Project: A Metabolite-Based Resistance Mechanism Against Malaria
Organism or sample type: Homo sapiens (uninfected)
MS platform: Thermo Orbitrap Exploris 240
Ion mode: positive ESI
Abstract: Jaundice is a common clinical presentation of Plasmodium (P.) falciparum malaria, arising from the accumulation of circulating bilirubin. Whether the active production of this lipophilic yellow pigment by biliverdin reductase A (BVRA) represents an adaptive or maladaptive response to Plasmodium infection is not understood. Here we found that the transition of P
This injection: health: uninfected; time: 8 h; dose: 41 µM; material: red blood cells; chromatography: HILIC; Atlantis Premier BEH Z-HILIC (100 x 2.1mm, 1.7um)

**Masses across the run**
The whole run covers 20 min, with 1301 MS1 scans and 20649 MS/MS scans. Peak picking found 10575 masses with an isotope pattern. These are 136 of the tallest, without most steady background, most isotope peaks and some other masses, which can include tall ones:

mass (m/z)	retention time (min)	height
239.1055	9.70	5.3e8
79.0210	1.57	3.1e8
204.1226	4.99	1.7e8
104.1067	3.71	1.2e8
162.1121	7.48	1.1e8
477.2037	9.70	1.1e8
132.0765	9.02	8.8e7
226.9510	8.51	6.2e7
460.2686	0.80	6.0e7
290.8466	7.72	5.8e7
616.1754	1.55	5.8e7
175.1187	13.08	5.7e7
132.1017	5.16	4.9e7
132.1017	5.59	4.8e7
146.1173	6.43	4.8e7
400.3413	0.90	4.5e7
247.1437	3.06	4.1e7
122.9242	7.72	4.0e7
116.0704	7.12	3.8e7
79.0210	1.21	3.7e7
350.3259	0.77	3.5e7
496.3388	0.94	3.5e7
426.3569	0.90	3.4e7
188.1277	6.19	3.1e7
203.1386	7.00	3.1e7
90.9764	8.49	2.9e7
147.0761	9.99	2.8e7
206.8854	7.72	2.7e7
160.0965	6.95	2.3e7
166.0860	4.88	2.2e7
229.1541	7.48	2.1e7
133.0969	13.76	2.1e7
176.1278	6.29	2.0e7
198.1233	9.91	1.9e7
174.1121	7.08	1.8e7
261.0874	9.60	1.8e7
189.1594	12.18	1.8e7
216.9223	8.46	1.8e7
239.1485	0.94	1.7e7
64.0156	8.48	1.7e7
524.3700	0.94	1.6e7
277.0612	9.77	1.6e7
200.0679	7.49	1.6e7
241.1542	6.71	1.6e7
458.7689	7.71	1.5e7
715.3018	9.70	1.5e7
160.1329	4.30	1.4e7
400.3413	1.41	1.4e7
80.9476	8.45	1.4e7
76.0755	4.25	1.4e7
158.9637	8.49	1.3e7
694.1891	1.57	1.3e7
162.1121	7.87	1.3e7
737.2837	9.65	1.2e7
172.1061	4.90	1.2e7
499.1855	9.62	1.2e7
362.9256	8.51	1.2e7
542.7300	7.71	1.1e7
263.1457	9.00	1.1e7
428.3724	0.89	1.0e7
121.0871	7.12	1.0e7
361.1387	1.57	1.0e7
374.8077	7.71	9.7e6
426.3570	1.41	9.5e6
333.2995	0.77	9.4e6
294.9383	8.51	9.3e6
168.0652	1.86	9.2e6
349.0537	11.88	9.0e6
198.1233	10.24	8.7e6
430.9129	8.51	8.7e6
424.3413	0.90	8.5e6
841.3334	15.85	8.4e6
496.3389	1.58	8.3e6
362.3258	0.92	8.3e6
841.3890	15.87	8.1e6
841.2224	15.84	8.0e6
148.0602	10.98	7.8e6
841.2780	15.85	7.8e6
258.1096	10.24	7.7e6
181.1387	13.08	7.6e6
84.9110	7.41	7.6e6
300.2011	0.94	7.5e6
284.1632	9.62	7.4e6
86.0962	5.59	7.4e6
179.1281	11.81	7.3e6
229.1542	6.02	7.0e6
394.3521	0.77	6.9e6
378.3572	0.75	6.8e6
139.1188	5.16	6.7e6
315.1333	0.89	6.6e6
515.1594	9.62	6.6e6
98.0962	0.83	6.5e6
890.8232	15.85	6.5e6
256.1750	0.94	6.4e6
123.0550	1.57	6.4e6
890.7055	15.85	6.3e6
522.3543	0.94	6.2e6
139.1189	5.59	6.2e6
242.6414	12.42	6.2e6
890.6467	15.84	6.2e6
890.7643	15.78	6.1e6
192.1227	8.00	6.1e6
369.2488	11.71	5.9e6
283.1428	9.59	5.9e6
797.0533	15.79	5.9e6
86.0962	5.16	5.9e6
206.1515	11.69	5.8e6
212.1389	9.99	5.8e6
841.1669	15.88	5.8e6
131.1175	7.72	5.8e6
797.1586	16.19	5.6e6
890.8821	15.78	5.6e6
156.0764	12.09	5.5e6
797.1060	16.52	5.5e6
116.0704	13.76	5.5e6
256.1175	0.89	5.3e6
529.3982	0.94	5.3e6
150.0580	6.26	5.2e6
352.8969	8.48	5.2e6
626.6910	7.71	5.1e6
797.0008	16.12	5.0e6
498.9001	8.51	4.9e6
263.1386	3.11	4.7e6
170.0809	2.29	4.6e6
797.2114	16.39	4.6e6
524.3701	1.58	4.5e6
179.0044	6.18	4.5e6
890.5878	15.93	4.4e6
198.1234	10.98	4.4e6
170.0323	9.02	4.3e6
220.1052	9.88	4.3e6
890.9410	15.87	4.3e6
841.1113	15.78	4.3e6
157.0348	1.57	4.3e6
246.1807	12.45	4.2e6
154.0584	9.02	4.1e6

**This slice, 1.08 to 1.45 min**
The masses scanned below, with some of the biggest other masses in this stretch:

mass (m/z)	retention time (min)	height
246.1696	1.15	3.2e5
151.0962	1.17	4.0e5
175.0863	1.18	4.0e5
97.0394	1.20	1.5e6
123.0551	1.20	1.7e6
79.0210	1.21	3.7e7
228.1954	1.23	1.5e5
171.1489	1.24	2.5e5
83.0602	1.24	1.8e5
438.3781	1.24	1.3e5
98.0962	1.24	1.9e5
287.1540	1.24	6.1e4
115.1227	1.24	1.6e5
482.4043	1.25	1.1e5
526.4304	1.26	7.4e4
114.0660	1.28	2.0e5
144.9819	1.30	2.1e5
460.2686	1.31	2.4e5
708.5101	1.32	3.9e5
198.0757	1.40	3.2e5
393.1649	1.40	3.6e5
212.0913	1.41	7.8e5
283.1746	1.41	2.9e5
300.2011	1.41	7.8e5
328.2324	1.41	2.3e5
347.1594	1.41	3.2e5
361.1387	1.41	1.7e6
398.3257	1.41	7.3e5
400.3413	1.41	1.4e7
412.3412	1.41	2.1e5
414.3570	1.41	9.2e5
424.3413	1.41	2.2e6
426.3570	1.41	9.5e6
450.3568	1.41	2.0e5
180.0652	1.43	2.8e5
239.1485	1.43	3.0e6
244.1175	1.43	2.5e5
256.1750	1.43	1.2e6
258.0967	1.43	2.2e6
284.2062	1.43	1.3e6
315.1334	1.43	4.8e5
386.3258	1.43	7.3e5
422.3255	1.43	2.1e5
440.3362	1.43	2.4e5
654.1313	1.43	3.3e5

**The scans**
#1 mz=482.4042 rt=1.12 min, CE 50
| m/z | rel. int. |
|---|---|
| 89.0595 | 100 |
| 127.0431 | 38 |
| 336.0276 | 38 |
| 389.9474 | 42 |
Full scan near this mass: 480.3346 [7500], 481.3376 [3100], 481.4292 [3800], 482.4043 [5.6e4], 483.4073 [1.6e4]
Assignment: Ion formula C25H56NO7+; adduct and structure open. A better scan would help confirm this.

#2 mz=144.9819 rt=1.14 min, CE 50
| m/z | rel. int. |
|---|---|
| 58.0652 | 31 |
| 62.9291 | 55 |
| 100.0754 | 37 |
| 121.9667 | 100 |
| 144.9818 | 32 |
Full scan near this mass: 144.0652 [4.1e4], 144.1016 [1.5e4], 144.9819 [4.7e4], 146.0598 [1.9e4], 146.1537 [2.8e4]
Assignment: Likely inorganic or metal-containing ion. A better scan would help confirm this. (p = 0.78) The spectrum may be mixed.

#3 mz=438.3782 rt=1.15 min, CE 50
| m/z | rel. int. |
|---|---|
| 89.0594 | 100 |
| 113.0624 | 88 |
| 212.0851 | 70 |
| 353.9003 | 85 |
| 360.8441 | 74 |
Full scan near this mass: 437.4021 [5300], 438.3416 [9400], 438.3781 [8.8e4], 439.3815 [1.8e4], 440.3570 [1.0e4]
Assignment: Ion formula C23H52NO6+; adduct and structure open. A better scan would help confirm this. Some main peaks are unassigned, so the spectrum may be mixed.

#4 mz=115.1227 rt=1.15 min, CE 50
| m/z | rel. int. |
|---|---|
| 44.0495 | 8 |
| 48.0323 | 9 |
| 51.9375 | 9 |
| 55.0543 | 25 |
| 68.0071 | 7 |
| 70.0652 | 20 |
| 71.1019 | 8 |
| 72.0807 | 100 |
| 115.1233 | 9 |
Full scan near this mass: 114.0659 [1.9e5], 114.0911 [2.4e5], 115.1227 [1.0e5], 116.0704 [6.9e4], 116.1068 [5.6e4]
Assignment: C6H15N2+; most likely C6H14N2 as [M+H]+. No structure assigned. (p = 0.73).
Annotated peaks: 44.0495 = C2H6N+ (loss of C4H9N); 55.0543 = C4H7+ (loss of C2H8N2); 70.0652 = C4H8N+ (loss of C2H7N); 72.0807 = C4H10N+ (loss of C2H5N); 115.1233 = precursor
Possible structures for C6H14N2 [M+H]+ (probability): 2,4,5-trimethylimidazolidine, CC1NC(C)C(C)N1 5%; 2-methyl-1,3-diazepane, CC1NCCCCN1 4%; N'-ethenylbutane-1,4-diamine, C=CNCCCCN 4%; 2-(aziridin-1-yl)-2-methylpropan-1-amine, CC(C)(CN)N1CC1 3%; other 84%

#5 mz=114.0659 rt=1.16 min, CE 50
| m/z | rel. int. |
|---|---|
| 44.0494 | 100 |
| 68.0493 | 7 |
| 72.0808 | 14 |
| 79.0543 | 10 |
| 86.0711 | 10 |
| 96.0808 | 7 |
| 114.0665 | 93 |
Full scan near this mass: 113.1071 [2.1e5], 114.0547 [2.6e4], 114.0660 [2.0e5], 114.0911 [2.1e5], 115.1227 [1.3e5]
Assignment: Likely Creatinine, CN1CC(=O)NC1=N (C4H7N3O, [M+H]+). (p = 0.85) Class: Carboxylic acids and derivatives. The spectrum may be mixed.
Annotated peaks: 44.0494 = C2H6N+ (loss of C2H2N2O); 86.0711 = C3H8N3+ (loss of CO); 114.0665 = precursor
Possible structures for C4H7N3O [M+H]+ (probability): Creatinine, CN1CC(=O)NC1=N 85%; other 15%

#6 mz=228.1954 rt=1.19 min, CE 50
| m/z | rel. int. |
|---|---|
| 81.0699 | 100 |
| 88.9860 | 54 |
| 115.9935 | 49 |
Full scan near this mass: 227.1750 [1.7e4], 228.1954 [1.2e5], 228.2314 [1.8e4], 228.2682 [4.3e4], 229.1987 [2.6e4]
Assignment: Ion formula C13H26NO2+; adduct and structure open.

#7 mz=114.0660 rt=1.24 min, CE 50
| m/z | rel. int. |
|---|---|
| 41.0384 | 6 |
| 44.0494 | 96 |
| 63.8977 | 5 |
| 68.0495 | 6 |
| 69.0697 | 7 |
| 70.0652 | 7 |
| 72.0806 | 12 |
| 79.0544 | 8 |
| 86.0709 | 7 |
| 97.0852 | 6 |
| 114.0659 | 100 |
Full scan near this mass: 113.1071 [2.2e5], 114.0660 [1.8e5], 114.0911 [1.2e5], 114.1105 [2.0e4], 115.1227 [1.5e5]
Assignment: Likely Creatinine, CN1CC(=O)NC1=N (C4H7N3O, [M+H]+). (p = 0.84).
Annotated peaks: 41.0384 = C3H5+ (loss of CH3N3O); 44.0494 = C2H6N+ (loss of C2H2N2O); 86.0709 = C3H8N3+ (loss of CO); 114.0659 = precursor
Possible structures for C4H7N3O [M+H]+ (probability): Creatinine, CN1CC(=O)NC1=N 84%; other 16%

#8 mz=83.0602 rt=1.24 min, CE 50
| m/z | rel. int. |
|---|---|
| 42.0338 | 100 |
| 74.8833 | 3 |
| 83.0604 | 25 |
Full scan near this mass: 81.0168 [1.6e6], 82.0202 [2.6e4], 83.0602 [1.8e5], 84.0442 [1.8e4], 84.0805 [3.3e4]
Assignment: Ion formula C4H7N2+; adduct and structure open. A better scan would help confirm this. (p = 0.98).
Annotated peaks: 42.0338 = C2H4N+ (loss of C2H3N); 83.0604 = precursor

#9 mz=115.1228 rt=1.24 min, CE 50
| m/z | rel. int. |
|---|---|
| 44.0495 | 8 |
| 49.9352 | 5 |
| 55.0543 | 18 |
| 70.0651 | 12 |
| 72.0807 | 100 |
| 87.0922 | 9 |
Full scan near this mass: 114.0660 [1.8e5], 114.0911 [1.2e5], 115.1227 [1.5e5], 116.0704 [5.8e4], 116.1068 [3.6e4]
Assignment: C6H15N2+; most likely C6H14N2 as [M+H]+. No structure assigned. (p = 0.74).
Annotated peaks: 44.0495 = C2H6N+ (loss of C4H9N); 55.0543 = C4H7+ (loss of C2H8N2); 70.0651 = C4H8N+ (loss of C2H7N); 72.0807 = C4H10N+ (loss of C2H5N); 87.0922 = C4H11N2+ (loss of C2H4)
Possible structures for C6H14N2 [M+H]+ (probability): 2,4,5-trimethylimidazolidine, CC1NC(C)C(C)N1 5%; 2-methyl-1,3-diazepane, CC1NCCCCN1 4%; N'-ethenylbutane-1,4-diamine, C=CNCCCCN 4%; 2-(aziridin-1-yl)-2-methylpropan-1-amine, CC(C)(CN)N1CC1 3%; other 84%

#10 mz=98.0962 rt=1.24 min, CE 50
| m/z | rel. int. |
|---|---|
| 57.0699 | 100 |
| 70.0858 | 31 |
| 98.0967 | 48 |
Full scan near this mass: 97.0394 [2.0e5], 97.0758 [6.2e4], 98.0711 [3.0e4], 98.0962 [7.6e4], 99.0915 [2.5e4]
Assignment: Ion formula C6H12N+; adduct and structure open. A better scan would help confirm this. (p = 0.97).
Annotated peaks: 57.0699 = C4H9+ (loss of C2H3N); 98.0967 = precursor

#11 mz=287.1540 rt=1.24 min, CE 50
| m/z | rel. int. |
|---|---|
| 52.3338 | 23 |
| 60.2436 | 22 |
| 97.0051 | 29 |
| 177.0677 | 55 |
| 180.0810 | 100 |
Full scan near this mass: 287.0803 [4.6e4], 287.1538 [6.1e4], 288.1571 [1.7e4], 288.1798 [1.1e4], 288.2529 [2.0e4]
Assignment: Best ion formula, uncertain: C20H19N2+. A better scan would help confirm this. Some main peaks are unassigned, so the spectrum may be mixed.

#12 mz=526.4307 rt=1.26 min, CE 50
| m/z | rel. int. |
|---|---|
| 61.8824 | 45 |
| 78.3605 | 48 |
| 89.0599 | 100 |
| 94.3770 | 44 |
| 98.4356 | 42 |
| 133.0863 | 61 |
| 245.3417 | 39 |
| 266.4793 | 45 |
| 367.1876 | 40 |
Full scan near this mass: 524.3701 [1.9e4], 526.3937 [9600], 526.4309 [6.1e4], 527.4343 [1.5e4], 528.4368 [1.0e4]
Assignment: Best ion formula, uncertain: C27H60NO8+. Some main peaks are unassigned, so the spectrum may be mixed.

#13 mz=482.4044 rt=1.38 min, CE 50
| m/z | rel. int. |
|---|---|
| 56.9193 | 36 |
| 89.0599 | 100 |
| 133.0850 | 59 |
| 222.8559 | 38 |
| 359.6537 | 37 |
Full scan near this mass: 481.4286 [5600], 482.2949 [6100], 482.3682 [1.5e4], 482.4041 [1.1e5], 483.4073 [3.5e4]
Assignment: C25H56NO7+; most likely C25H52O7 as [M+NH4]+. No structure assigned. (p = 0.91). Class: Organooxygen compounds. A better scan would help confirm this.
Possible structures for C25H52O7 [M+NH4]+ (probability): CCCCCCCCCCCCCOCCOCCOCCOCCOCCOCCO 46%; CC(C)CCCCCCCCCCOCCOCCOCCOCCOCCOCCO 3%; other 51%

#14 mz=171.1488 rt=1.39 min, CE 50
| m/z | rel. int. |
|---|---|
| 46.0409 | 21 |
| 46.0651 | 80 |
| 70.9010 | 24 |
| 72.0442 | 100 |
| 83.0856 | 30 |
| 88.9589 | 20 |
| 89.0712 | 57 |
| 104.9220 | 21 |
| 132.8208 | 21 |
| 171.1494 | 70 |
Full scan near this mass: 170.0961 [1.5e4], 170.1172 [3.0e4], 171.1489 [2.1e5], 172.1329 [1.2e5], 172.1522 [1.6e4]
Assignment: Likely 3-Cyclohexyl-1,1-dimethylurea, CN(C)C(=O)NC1CCCCC1 (C9H18N2O, [M+H]+). (p = 0.88). Class: Organic carbonic acids and derivatives.
Annotated peaks: 46.0651 = C2H8N+; 72.0442 = C3H6NO+ (loss of C6H13N); 83.0856 = C6H11+ (piece *C1CCCCC1); 89.0712 = C3H9N2O+ (loss of C6H10); 171.1494 = precursor
Possible structures for C9H18N2O [M+H]+ (probability): 3-Cyclohexyl-1,1-dimethylurea, CN(C)C(=O)NC1CCCCC1 88%; other 12%

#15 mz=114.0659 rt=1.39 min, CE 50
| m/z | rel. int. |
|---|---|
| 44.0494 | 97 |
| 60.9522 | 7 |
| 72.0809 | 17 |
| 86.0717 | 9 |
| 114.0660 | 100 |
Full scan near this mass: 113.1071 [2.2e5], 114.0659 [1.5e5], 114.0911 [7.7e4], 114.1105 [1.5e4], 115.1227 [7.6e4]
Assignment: Likely Creatinine, CN1CC(=O)NC1=N (C4H7N3O, [M+H]+). (p = 0.86). Class: Carboxylic acids and derivatives.
Annotated peaks: 44.0494 = C2H6N+ (loss of C2H2N2O); 86.0717 = C3H8N3+ (loss of CO); 114.0660 = precursor
Possible structures for C4H7N3O [M+H]+ (probability): Creatinine, CN1CC(=O)NC1=N 86%; other 14%

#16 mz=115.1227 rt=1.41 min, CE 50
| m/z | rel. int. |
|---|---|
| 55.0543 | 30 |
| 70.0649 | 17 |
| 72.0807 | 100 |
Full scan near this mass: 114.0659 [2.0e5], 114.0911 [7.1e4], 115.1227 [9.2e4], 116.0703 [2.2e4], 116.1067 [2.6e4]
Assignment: C6H15N2+; most likely C6H14N2 as [M+H]+. No structure assigned. (p = 0.74).
Annotated peaks: 55.0543 = C4H7+ (loss of C2H8N2); 70.0649 = C4H8N+ (loss of C2H7N); 72.0807 = C4H10N+ (loss of C2H5N)
Possible structures for C6H14N2 [M+H]+ (probability): 2,4,5-trimethylimidazolidine, CC1NC(C)C(C)N1 5%; 2-methyl-1,3-diazepane, CC1NCCCCN1 4%; N'-ethenylbutane-1,4-diamine, C=CNCCCCN 4%; 2-(aziridin-1-yl)-2-methylpropan-1-amine, CC(C)(CN)N1CC1 3%; other 84%

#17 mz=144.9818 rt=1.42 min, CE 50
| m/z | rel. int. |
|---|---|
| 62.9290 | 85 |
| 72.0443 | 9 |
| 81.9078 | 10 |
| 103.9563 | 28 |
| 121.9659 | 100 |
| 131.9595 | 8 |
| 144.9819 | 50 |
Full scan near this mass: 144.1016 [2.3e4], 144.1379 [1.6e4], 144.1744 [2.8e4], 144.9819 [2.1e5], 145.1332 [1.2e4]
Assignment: Likely inorganic or metal-containing ion. A better scan would help confirm this. (p = 0.78)

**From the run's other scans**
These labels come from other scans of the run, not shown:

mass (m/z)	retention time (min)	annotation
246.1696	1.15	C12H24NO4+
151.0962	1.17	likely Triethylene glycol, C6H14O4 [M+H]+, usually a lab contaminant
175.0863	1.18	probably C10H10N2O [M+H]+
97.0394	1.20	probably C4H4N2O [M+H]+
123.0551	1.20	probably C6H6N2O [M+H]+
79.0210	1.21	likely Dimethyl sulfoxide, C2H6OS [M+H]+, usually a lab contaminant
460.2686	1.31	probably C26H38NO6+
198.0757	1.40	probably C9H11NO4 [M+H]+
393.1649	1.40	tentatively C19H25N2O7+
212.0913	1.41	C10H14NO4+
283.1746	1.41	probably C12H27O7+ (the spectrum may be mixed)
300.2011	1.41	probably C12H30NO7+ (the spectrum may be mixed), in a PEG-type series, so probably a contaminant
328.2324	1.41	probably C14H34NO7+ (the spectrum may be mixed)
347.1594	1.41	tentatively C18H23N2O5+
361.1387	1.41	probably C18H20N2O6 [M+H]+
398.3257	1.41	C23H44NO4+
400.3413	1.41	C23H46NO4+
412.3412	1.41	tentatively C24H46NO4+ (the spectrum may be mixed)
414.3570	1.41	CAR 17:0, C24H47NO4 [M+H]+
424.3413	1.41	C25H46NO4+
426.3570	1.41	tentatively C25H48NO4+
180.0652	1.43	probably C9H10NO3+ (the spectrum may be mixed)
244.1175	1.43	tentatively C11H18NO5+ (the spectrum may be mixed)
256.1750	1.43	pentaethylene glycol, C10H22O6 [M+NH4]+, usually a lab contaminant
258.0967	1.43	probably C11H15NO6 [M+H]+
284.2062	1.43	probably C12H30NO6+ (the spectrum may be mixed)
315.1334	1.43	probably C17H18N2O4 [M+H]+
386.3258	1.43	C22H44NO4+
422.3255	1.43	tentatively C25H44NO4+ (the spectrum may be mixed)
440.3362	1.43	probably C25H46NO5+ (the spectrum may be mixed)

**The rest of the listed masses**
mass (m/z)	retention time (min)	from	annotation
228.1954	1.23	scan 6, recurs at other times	probably C13H26NO2+ (perhaps background, or a peak's tail)
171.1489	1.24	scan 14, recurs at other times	likely 3-Cyclohexyl-1,1-dimethylurea, C9H18N2O [M+H]+ (perhaps background, or a peak's tail)
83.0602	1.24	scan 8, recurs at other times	probably C4H7N2+ (perhaps background, or a peak's tail)
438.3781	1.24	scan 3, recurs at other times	probably C23H52NO6+ (the spectrum may be mixed) (perhaps background, or a peak's tail)
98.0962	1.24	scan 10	probably C6H12N+
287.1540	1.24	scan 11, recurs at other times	tentatively C20H19N2+ (the spectrum may be mixed) (perhaps background, or a peak's tail)
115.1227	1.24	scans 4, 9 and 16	probably C6H14N2 [M+H]+
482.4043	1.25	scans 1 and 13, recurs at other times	probably C25H52O7 [M+NH4]+ (perhaps background, or a peak's tail)
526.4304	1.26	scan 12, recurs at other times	tentatively C27H60NO8+ (the spectrum may be mixed) (perhaps background, or a peak's tail)
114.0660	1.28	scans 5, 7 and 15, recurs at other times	likely Creatinine, C4H7N3O [M+H]+ (the spectrum may be mixed) (perhaps background, or a peak's tail)
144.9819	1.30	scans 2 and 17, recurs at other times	probably an inorganic or metal-containing ion (perhaps background, or a peak's tail)
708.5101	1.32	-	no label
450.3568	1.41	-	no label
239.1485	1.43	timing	probably [M+H]+ of the molecule that gives 256.1750 (pentaethylene glycol), usually a lab contaminant
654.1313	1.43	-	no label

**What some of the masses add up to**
- At 1.43 min, 2 masses probably come from one molecule, pentaethylene glycol (C10H22O6), usually a lab contaminant: 256.1750 [M+NH4]+ and 239.1485 [M+H]+.